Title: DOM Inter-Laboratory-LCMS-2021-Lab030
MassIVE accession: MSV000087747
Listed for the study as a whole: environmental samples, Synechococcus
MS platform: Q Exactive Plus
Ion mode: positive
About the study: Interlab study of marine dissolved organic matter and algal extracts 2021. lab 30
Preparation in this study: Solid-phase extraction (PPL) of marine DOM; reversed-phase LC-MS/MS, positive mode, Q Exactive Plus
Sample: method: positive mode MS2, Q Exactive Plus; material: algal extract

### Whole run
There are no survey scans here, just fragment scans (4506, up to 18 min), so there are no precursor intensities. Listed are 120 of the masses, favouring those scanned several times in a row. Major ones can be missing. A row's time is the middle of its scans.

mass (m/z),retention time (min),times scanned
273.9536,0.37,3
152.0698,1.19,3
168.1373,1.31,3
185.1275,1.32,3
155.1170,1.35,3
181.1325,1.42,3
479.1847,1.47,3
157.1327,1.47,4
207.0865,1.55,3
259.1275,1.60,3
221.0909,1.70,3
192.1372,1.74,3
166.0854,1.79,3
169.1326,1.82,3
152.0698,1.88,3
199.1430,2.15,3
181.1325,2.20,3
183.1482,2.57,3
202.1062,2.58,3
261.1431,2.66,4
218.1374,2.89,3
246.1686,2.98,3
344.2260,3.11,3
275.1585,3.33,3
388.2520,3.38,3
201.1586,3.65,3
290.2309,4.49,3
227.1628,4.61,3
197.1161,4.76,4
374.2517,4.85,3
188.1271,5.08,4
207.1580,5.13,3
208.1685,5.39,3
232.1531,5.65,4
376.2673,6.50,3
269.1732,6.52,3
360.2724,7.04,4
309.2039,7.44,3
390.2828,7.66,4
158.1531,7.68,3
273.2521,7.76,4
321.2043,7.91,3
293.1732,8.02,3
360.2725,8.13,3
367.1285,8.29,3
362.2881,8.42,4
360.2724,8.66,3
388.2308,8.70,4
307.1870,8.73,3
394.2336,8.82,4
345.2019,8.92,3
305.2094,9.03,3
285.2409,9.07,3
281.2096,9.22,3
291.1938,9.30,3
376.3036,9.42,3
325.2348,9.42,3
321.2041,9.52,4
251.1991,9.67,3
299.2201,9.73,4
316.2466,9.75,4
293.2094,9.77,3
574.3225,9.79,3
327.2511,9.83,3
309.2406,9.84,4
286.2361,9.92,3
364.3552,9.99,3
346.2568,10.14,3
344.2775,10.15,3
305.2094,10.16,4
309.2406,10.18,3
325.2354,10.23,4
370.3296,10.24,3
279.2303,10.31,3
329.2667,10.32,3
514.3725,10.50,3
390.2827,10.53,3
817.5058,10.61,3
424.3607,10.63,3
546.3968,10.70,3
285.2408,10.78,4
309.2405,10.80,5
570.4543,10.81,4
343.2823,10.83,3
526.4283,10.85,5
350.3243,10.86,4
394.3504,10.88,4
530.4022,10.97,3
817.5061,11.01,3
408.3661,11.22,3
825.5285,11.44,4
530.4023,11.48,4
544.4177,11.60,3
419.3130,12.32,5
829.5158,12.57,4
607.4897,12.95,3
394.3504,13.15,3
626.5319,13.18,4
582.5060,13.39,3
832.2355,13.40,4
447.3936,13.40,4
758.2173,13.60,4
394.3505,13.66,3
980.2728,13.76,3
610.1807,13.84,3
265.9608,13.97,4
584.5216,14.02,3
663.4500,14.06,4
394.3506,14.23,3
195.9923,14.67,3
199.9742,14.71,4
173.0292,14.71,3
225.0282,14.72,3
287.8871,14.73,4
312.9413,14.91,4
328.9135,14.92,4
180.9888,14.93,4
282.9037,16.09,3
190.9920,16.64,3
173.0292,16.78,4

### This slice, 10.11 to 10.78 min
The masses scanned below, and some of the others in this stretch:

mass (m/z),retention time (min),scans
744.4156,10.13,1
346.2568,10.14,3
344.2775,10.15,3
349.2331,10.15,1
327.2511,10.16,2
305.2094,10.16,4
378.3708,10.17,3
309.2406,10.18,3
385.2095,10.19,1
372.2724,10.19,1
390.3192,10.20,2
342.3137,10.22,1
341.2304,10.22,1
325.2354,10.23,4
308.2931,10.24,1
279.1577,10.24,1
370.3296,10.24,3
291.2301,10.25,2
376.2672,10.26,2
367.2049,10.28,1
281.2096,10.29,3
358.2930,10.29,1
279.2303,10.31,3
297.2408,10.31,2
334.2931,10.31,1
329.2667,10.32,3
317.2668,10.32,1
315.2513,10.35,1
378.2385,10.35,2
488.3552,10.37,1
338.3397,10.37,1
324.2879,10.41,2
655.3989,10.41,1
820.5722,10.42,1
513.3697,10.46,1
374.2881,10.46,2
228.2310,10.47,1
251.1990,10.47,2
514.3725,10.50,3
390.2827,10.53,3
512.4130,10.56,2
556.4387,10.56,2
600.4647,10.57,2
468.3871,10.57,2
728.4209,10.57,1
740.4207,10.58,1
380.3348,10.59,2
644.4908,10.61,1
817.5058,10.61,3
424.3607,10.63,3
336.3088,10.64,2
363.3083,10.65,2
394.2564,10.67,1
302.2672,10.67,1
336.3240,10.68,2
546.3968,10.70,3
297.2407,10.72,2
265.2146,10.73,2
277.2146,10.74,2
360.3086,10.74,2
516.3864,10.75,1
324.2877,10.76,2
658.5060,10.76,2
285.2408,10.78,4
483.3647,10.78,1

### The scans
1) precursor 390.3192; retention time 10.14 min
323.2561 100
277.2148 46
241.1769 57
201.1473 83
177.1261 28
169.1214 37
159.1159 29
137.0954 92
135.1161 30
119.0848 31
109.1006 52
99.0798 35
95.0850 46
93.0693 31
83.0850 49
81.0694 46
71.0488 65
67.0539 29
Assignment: C21H44NO5+; most likely C21H40O5 as [M+NH4]+. No structure assigned. This scan alone may not settle the call.
Assigned peaks: m/z 67.0539 C5H7+; m/z 71.0488 C4H7O+; m/z 81.0694 C6H9+; m/z 83.0850 C6H11+; m/z 93.0693 C7H9+; m/z 95.0850 C7H11+; m/z 99.0798 C6H11O+; m/z 109.1006 C8H13+; m/z 119.0848 C9H11+; m/z 135.1161 C10H15+; m/z 137.0954 C9H13O+; m/z 159.1159 C12H15+; m/z 169.1214 C10H17O2+; m/z 177.1261 C12H17O+; m/z 201.1473 C11H21O3+; m/z 277.2148 C18H29O2+; m/z 323.2561 C20H35O3+

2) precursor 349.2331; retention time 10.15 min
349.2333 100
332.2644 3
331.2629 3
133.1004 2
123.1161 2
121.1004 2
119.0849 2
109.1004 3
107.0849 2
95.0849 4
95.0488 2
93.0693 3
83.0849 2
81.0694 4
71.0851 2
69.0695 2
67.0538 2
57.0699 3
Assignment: C19H34NaO4+; most likely C19H34O4 as [M+Na]+. No structure assigned.
Assigned peaks: m/z 57.0699 C4H9+; m/z 67.0538 C5H7+; m/z 69.0695 C5H9+; m/z 71.0851 C5H11+; m/z 81.0694 C6H9+; m/z 83.0849 C6H11+; m/z 93.0693 C7H9+; m/z 95.0488 C6H7O+; m/z 95.0849 C7H11+; m/z 107.0849 C8H11+; m/z 109.1004 C8H13+; m/z 119.0849 C9H11+; m/z 121.1004 C9H13+; m/z 123.1161 C9H15+; m/z 133.1004 C10H13+; m/z 349.2333 C19H34NaO4+ precursor

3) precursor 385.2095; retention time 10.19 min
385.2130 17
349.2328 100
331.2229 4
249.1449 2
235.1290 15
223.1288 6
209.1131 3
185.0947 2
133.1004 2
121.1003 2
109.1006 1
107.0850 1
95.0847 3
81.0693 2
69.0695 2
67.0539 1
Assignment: C19H35ClNaO4+; most likely C19H35ClO4 as [M+Na]+. No structure assigned. Likely class: Fatty Acyls.
Assigned peaks: m/z 223.1288 C11H20NaO3+; m/z 235.1290 C12H20NaO3+; m/z 349.2328 C19H34NaO4+ (HCl lost); m/z 385.2130 C19H35ClNaO4+ precursor

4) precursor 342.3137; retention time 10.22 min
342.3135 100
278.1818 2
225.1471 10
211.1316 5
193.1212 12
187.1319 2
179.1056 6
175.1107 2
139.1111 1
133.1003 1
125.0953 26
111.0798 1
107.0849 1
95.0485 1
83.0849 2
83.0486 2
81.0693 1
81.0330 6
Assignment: Small ions: 139.1111 C9H15O+, 133.1003 C10H13+, 125.0953 C8H13O+, 111.0798 C7H11O+, 83.0849 C6H11+, 83.0486 C5H7O+, 81.0330 C5H5O+.

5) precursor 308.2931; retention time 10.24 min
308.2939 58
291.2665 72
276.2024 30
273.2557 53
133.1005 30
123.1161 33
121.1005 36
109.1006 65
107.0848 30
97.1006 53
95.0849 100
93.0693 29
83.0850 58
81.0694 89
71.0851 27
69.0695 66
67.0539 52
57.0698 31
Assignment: C20H38NO+; most likely C20H37NO as [M+H]+. No structure assigned.
Assigned peaks: m/z 57.0698 C4H9+; m/z 67.0539 C5H7+; m/z 69.0695 C5H9+; m/z 71.0851 C5H11+; m/z 81.0694 C6H9+; m/z 83.0850 C6H11+; m/z 93.0693 C7H9+; m/z 95.0849 C7H11+; m/z 97.1006 C7H13+; m/z 107.0848 C8H11+; m/z 109.1006 C8H13+; m/z 121.1005 C9H13+; m/z 123.1161 C9H15+; m/z 133.1005 C10H13+; m/z 273.2557 C20H33+ (H2O + NH3 lost); m/z 291.2665 C20H35O+ (NH3 lost); m/z 308.2939 C20H38NO+ precursor

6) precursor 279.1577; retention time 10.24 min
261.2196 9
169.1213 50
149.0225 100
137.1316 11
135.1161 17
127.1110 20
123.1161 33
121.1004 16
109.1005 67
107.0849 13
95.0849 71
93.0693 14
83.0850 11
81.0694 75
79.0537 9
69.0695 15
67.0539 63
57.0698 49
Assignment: C16H23O4+; most likely C16H22O4 as [M+H]+. No structure assigned. Likely class: Benzene and substituted derivatives.
Assigned peaks: m/z 57.0698 C4H9+; m/z 67.0539 C5H7+; m/z 69.0695 C5H9+; m/z 79.0537 C6H7+; m/z 81.0694 C6H9+; m/z 83.0850 C6H11+; m/z 93.0693 C7H9+; m/z 95.0849 C7H11+; m/z 107.0849 C8H11+; m/z 109.1005 C8H13+; m/z 121.1004 C9H13+; m/z 123.1161 C9H15+; m/z 127.1110 C8H15O+; m/z 135.1161 C10H15+; m/z 137.1316 C10H17+; m/z 149.0225 C8H5O3+; m/z 169.1213 C10H17O2+

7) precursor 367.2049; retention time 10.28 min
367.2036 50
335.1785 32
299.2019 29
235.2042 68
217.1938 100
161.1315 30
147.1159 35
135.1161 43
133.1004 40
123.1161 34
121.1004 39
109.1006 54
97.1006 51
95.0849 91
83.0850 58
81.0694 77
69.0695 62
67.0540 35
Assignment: Mass differences fit CH4O to 335.1785. Small ions: 161.1315 C12H17+, 147.1159 C11H15+, 135.1161 C10H15+, 133.1004 C10H13+, 123.1161 C9H15+, 121.1004 C9H13+, 109.1006 C8H13+, 97.1006 C7H13+, 95.0849 C7H11+, 83.0850 C6H11+, 81.0694 C6H9+, 69.0695 C5H9+, 67.0540 C5H7+.

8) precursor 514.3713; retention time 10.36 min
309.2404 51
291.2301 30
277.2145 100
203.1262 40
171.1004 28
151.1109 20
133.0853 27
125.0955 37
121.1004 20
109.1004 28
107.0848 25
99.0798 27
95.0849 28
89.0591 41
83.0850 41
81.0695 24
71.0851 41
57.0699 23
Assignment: Tentative composition C28H52NO7+.
Assigned peaks: m/z 57.0699 C4H9+; m/z 71.0851 C5H11+; m/z 81.0695 C6H9+; m/z 83.0850 C6H11+; m/z 95.0849 C7H11+; m/z 99.0798 C6H11O+; m/z 107.0848 C8H11+; m/z 109.1004 C8H13+; m/z 121.1004 C9H13+; m/z 125.0955 C8H13O+; m/z 151.1109 C10H15O+; m/z 171.1004 C9H15O3+; m/z 203.1262 C10H19O4+; m/z 277.2145 C18H29O2+; m/z 291.2301 C19H31O2+; m/z 309.2404 C19H33O3+

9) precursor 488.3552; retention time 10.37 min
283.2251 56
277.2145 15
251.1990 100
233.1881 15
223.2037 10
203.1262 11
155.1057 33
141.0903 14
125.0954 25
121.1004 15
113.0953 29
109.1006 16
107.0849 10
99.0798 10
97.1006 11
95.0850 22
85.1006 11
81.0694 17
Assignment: Formula candidates: C26H50NO7+, score 0.83. Assuming C26H50NO7+: peaks explained: 283.2251 C17H31O3+, 251.1990 C16H27O2+, 233.1881 C16H25O+, 223.2037 C15H27O+, 203.1262 C10H19O4+, 155.1057 C9H15O2+, 141.0903 C8H13O2+, 125.0954 C8H13O+, 121.1004 C9H13+, 113.0953 C7H13O+, 109.1006 C8H13+, 107.0849 C8H11+, 99.0798 C6H11O+, 97.1006 C7H13+, 95.0850 C7H11+, 85.1006 C6H13+, 81.0694 C6H9+.

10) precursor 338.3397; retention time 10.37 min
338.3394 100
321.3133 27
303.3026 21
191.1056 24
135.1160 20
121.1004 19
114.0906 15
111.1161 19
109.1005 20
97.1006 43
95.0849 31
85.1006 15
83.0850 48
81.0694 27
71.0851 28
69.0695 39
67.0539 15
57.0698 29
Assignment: C22H44NO+; most likely C22H43NO as [M+H]+. No structure assigned. Likely class: Fatty Acyls.
Assigned peaks: m/z 57.0698 C4H9+; m/z 67.0539 C5H7+; m/z 69.0695 C5H9+; m/z 71.0851 C5H11+; m/z 81.0694 C6H9+; m/z 83.0850 C6H11+; m/z 85.1006 C6H13+; m/z 95.0849 C7H11+; m/z 97.1006 C7H13+; m/z 109.1005 C8H13+; m/z 111.1161 C8H15+; m/z 114.0906 C6H12NO+; m/z 121.1004 C9H13+; m/z 135.1160 C10H15+; m/z 303.3026 C22H39+ (H2O + NH3 lost); m/z 321.3133 C22H41O+ (NH3 lost); m/z 338.3394 C22H44NO+ precursor

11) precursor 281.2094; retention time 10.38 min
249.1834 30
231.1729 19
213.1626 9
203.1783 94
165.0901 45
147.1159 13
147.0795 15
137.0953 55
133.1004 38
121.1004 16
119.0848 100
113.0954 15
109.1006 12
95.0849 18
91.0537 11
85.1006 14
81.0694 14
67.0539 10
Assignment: Tentatively the lipid FA 16:2;O2 methyl ester (C17H30O4, [M+H-H2O]+).
Assigned peaks: m/z 67.0539 C5H7+; m/z 81.0694 C6H9+; m/z 85.1006 C6H13+; m/z 91.0537 C7H7+; m/z 95.0849 C7H11+; m/z 109.1006 C8H13+; m/z 113.0954 C7H13O+; m/z 119.0848 C9H11+; m/z 121.1004 C9H13+; m/z 133.1004 C10H13+; m/z 137.0953 C9H13O+; m/z 147.0795 C10H11O+; m/z 147.1159 C11H15+; m/z 165.0901 C10H13O2+; m/z 203.1783 C15H23+ (C2H6O3 lost); m/z 213.1626 C16H21+; m/z 231.1729 C16H23O+; m/z 249.1834 C16H25O2+ (CH4O lost)

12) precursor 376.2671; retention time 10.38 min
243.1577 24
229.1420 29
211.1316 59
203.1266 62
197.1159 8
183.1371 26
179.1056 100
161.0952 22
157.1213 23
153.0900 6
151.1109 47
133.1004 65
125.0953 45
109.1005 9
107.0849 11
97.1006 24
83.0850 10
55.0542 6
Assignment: Tentative composition C19H38NO6+.
Assigned peaks: m/z 55.0542 C4H7+; m/z 83.0850 C6H11+; m/z 97.1006 C7H13+; m/z 107.0849 C8H11+; m/z 109.1005 C8H13+; m/z 125.0953 C8H13O+; m/z 133.1004 C10H13+; m/z 151.1109 C10H15O+; m/z 153.0900 C9H13O2+; m/z 157.1213 C9H17O2+; m/z 161.0952 C11H13O+; m/z 179.1056 C11H15O2+; m/z 183.1371 C11H19O2+; m/z 197.1159 C11H17O3+; m/z 203.1266 C10H19O4+; m/z 229.1420 C12H21O4+; m/z 243.1577 C13H23O4+

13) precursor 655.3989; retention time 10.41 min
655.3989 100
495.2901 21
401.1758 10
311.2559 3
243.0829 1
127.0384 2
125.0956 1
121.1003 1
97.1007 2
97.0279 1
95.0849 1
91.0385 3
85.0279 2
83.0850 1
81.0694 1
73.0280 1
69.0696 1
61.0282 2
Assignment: Formula candidates: C33H60NaO11+, score 0.11. Small ions: 127.0384 C6H7O3+, 125.0956 C8H13O+, 121.1003 C9H13+, 97.1007 C7H13+, 97.0279 C5H5O2+, 95.0849 C7H11+, 91.0385 C3H7O3+, 85.0279 C4H5O2+, 83.0850 C6H11+, 81.0694 C6H9+, 73.0280 C3H5O2+, 69.0696 C5H9+, 61.0282 C2H5O2+.

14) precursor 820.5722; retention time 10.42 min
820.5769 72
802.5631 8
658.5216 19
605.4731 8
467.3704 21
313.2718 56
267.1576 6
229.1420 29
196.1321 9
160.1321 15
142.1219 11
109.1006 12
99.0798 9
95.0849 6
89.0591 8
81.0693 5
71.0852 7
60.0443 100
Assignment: Mass differences fit C6H10O5 to 658.5216. Small ions: 160.1321 C8H18NO2+, 142.1219 C8H16NO+, 109.1006 C8H13+, 99.0798 C6H11O+, 95.0849 C7H11+, 89.0591 C4H9O2+, 81.0693 C6H9+, 71.0852 C5H11+, 60.0443 C2H6NO+.

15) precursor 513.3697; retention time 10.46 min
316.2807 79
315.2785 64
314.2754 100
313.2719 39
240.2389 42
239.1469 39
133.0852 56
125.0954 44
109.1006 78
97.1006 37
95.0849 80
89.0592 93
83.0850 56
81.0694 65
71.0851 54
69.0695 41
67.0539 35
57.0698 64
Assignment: Small ions: 133.0852 C6H13O3+, 125.0954 C8H13O+, 109.1006 C8H13+, 97.1006 C7H13+, 95.0849 C7H11+, 89.0592 C4H9O2+, 83.0850 C6H11+, 81.0694 C6H9+, 71.0851 C5H11+, 69.0695 C5H9+, 67.0539 C5H7+, 57.0698 C4H9+. Commonly read as 133.0852 (polyethylene glycol unit), 89.0592 (polyethylene glycol unit), though other structures fit.

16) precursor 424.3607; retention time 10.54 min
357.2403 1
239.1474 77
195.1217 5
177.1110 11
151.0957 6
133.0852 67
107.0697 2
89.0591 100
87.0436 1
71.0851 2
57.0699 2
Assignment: Likely Laureth-5, CCCCCCCCCCCCOCCOCCOCCOCCOCCO or a close isomer (C22H46O6, [M+NH4]+). Likely class: Organooxygen compounds.
Assigned peaks: m/z 151.0957 C6H15O4+; m/z 195.1217 C8H19O5+; m/z 239.1474 C10H23O6+
Structure candidates for C22H46O6 [M+NH4]+, most likely first: Laureth-5, CCCCCCCCCCCCOCCOCCOCCOCCOCCO 49%; CCCCCCCCCCC(C)OCCOCCOCCOCCOCCO 17%; CCCCCCCCCC(CC)OCCOCCOCCOCCOCCO 9%; CCCCCCCC(CCCC)OCCOCCOCCOCCOCCO 4%; not listed 21%

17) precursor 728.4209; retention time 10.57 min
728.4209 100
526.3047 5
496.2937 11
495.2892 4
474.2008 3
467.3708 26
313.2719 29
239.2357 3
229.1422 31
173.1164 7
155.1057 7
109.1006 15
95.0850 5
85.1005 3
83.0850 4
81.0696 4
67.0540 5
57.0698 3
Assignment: Tentatively the lipid SQDG 25:1;O (C34H62O13S, [M+NH4]+).
Assigned peaks: m/z 57.0698 C4H9+; m/z 67.0540 C5H7+; m/z 81.0696 C6H9+; m/z 83.0850 C6H11+; m/z 85.1005 C6H13+; m/z 95.0850 C7H11+; m/z 109.1006 C8H13+; m/z 155.1057 C9H15O2+; m/z 173.1164 C9H17O3+; m/z 229.1422 C12H21O4+; m/z 239.2357 C16H31O+; m/z 313.2719 C19H37O3+; m/z 467.3708 C28H51O5+; m/z 728.4209 C34H66NO13S+ precursor

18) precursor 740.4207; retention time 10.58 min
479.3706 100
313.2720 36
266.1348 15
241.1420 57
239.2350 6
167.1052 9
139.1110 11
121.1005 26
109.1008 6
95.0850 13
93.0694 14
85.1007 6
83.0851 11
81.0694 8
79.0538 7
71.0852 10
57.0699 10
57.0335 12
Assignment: C35H66NO13S+; most likely C35H62O13S as [M+NH4]+. No structure assigned. Likely class: Glycerolipids.
Assigned peaks: m/z 57.0335 C3H5O+; m/z 57.0699 C4H9+; m/z 71.0852 C5H11+; m/z 79.0538 C6H7+; m/z 81.0694 C6H9+; m/z 83.0851 C6H11+; m/z 85.1007 C6H13+; m/z 93.0694 C7H9+; m/z 95.0850 C7H11+; m/z 109.1008 C8H13+; m/z 121.1005 C9H13+; m/z 139.1110 C9H15O+; m/z 167.1052 C10H15O2+; m/z 239.2350 C16H31O+; m/z 241.1420 C13H21O4+; m/z 313.2720 C19H37O3+; m/z 479.3706 C29H51O5+

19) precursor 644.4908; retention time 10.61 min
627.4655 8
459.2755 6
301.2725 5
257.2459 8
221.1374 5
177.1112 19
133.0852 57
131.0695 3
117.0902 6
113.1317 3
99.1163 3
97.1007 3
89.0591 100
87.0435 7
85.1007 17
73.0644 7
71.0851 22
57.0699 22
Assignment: Tentatively CCCCCCCCCCCCOCCOCCOCCOCCOCCOCCOCCOCCOCCOCCO or a related isomer (C32H66O11, [M+NH4]+). Likely class: Organooxygen compounds.
Assigned peaks: m/z 57.0699 C4H9+; m/z 71.0851 C5H11+; m/z 73.0644 C4H9O+; m/z 85.1007 C6H13+; m/z 87.0435 C4H7O2+; m/z 89.0591 C4H9O2+; m/z 117.0902 C6H13O2+; m/z 133.0852 C6H13O3+; m/z 177.1112 C8H17O4+; m/z 221.1374 C10H21O5+; m/z 257.2459 C16H33O2+; m/z 301.2725 C18H37O3+; m/z 627.4655 C32H67O11+ (NH3 lost)

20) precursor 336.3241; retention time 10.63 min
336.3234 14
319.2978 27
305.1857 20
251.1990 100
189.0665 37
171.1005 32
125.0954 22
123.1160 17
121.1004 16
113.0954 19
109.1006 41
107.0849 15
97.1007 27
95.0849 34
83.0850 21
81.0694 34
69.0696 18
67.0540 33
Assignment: The ion is C22H42NO+. This scan alone may not settle the call.
Assigned peaks: m/z 67.0540 C5H7+; m/z 69.0696 C5H9+; m/z 81.0694 C6H9+; m/z 83.0850 C6H11+; m/z 95.0849 C7H11+; m/z 97.1007 C7H13+; m/z 107.0849 C8H11+; m/z 109.1006 C8H13+; m/z 113.0954 C7H13O+; m/z 121.1004 C9H13+; m/z 123.1160 C9H15+; m/z 125.0954 C8H13O+; m/z 319.2978 C22H39O+ (NH3 lost); m/z 336.3234 C22H42NO+ precursor

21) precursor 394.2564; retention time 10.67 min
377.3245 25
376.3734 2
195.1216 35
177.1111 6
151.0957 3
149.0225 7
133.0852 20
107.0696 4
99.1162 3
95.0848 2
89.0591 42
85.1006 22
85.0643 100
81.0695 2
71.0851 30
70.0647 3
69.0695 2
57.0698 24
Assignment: C22H36NO5+; most likely C22H32O5 as [M+NH4]+. No structure assigned. Likely class: Benzene and substituted derivatives.
Assigned peaks: m/z 57.0698 C4H9+; m/z 71.0851 C5H11+; m/z 85.0643 C5H9O+; m/z 85.1006 C6H13+; m/z 149.0225 C8H5O3+; m/z 195.1216 C8H19O5+
Structure candidates for C22H32O5 [M+NH4]+, most likely first: 1-O-nonyl 2-O-(oxolan-2-ylmethyl) benzene-1,2-dicarboxylate, CCCCCCCCCOC(=O)c1ccccc1C(=O)OCC1CCCO1 31%; not listed 69%

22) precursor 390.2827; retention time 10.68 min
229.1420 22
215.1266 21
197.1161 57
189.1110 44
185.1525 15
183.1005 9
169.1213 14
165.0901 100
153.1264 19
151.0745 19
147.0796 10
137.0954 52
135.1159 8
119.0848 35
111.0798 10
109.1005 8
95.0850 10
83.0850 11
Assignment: C20H40NO6+; most likely C20H36O6 as [M+NH4]+. No structure assigned.
Assigned peaks: m/z 83.0850 C6H11+; m/z 95.0850 C7H11+; m/z 109.1005 C8H13+; m/z 111.0798 C7H11O+; m/z 119.0848 C9H11+; m/z 135.1159 C10H15+; m/z 137.0954 C9H13O+; m/z 147.0796 C10H11O+; m/z 151.0745 C9H11O2+; m/z 153.1264 C10H17O+; m/z 165.0901 C10H13O2+; m/z 169.1213 C10H17O2+; m/z 183.1005 C10H15O3+; m/z 185.1525 C11H21O2+; m/z 189.1110 C9H17O4+; m/z 197.1161 C11H17O3+; m/z 215.1266 C11H19O4+; m/z 229.1420 C12H21O4+

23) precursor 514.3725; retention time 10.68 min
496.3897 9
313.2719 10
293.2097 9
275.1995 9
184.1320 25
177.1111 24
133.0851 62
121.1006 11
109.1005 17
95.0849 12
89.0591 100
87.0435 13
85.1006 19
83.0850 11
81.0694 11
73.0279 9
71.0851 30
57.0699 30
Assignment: Small ions: 133.0851 C6H13O3+, 121.1006 C9H13+, 109.1005 C8H13+, 95.0849 C7H11+, 89.0591 C4H9O2+, 87.0435 C4H7O2+, 85.1006 C6H13+, 83.0850 C6H11+, 81.0694 C6H9+, 73.0279 C3H5O2+, 71.0851 C5H11+, 57.0699 C4H9+. Commonly read as 133.0851 (polyethylene glycol unit), 89.0591 (polyethylene glycol unit), though other structures fit.

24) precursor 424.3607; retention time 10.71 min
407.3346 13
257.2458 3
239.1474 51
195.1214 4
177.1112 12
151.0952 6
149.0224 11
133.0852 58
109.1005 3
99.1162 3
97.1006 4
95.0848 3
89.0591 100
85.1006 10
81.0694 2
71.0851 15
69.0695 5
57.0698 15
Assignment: Likely Laureth-5, CCCCCCCCCCCCOCCOCCOCCOCCOCCO or a close isomer (C22H46O6, [M+NH4]+). Likely class: Organooxygen compounds.
Assigned peaks: m/z 57.0698 C4H9+; m/z 69.0695 C5H9+; m/z 71.0851 C5H11+; m/z 85.1006 C6H13+; m/z 151.0952 C6H15O4+; m/z 239.1474 C10H23O6+; m/z 407.3346 C22H47O6+ (NH3 lost)

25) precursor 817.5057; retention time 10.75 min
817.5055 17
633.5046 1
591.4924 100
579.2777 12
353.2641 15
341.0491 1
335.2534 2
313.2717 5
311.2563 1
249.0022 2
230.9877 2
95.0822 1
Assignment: Tentatively the lipid SQDG 32:0 (C41H78O12S, [M+Na]+).
Assigned peaks: m/z 313.2717 C19H37O3+; m/z 353.2641 C19H38NaO4+; m/z 579.2777 C25H48NaO11S+; m/z 591.4924 C35H68NaO5+; m/z 817.5055 C41H78NaO12S+ precursor

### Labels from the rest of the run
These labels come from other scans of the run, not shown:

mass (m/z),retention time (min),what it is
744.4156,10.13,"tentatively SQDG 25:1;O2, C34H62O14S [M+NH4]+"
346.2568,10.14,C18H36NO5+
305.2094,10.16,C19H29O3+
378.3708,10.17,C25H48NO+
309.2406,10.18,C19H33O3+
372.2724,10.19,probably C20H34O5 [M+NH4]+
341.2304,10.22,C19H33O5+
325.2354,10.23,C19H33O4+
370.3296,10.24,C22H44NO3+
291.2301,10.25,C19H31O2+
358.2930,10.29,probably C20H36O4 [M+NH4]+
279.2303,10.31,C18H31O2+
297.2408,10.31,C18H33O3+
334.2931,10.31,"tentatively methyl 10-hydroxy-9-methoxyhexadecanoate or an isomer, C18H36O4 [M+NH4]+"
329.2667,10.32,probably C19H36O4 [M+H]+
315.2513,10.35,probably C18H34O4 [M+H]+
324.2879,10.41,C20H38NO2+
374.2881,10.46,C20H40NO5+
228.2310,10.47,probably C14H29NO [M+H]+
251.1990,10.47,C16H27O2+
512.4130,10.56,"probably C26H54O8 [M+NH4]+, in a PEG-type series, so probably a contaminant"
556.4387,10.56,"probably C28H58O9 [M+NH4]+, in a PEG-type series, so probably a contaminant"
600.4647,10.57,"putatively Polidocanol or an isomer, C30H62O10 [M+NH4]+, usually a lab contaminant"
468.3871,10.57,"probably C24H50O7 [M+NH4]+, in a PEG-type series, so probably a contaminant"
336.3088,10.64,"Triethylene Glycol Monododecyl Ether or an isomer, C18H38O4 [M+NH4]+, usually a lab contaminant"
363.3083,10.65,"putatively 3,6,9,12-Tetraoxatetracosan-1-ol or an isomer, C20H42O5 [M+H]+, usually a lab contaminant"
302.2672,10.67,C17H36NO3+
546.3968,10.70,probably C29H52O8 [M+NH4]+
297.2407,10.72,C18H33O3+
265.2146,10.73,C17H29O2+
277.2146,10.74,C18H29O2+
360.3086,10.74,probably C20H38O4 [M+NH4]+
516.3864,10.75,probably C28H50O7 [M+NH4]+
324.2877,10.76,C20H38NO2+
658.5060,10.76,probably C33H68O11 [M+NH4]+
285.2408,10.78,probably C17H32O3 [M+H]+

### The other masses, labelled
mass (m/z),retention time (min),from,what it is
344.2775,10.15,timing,probably [M+NH4]+ of the molecule that gives 349.2331 (C19H34O4)
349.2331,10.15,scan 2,probably C19H34O4 [M+Na]+
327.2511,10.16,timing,probably [M+H]+ of the molecule that gives 349.2331 (C19H34O4)
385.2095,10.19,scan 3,probably C19H35ClO4 [M+Na]+
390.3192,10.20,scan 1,probably C21H40O5 [M+NH4]+
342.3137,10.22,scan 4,unknown
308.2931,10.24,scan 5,probably C20H37NO [M+H]+
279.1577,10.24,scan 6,probably C16H22O4 [M+H]+
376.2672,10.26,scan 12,tentatively C19H38NO6+
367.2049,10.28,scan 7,unknown
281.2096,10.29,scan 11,"tentatively FA 16:2;O2 methyl ester, C17H30O4 [M+H-H2O]+"
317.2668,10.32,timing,probably [M+H]+ of the molecule that gives 334.2931 (tentatively methyl 10-hydroxy-9-methoxyhexadecanoate or an isomer)
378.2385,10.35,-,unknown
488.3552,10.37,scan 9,unknown
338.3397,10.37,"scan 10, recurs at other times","probably C22H43NO [M+H]+ (perhaps background, or a peak's tail)"
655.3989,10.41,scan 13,unknown
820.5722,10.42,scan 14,unknown
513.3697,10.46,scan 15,unknown
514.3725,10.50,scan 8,tentatively C28H52NO7+
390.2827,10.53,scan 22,probably C20H36O6 [M+NH4]+
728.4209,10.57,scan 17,"tentatively SQDG 25:1;O, C34H62O13S [M+NH4]+"
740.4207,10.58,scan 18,probably C35H62O13S [M+NH4]+
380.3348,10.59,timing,"probably [M+NH4]+ of the molecule that gives 363.3083 (putatively 3,6,9,12-Tetraoxatetracosan-1-ol or an isomer), usually a lab contaminant"
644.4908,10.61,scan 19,"tentatively CCCCCCCCCCCCOCCOCCOCCOCCOCCOCCOCCOCCOCCOCCO or an isomer, C32H66O11 [M+NH4]+, usually a lab contaminant"
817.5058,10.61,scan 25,"tentatively SQDG 32:0, C41H78O12S [M+Na]+"
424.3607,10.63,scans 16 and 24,"likely Laureth-5 or an isomer, C22H46O6 [M+NH4]+, usually a lab contaminant"
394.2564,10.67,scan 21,probably C22H32O5 [M+NH4]+
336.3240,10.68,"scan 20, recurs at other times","probably C22H42NO+ (perhaps background, or a peak's tail)"
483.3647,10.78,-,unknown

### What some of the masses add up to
- At 10.15 min, 3 masses probably come from one molecule, C19H34O4: 349.2331 [M+Na]+, 327.2511 [M+H]+ and 344.2775 [M+NH4]+.
- At 10.31 min, 2 masses probably come from one molecule, tentatively methyl 10-hydroxy-9-methoxyhexadecanoate or an isomer (C18H36O4): 334.2931 [M+NH4]+ and 317.2668 [M+H]+.
- At 10.65 min, 2 masses probably come from one molecule, putatively 3,6,9,12-Tetraoxatetracosan-1-ol or an isomer (C20H42O5), usually a lab contaminant: 363.3083 [M+H]+ and 380.3348 [M+NH4]+.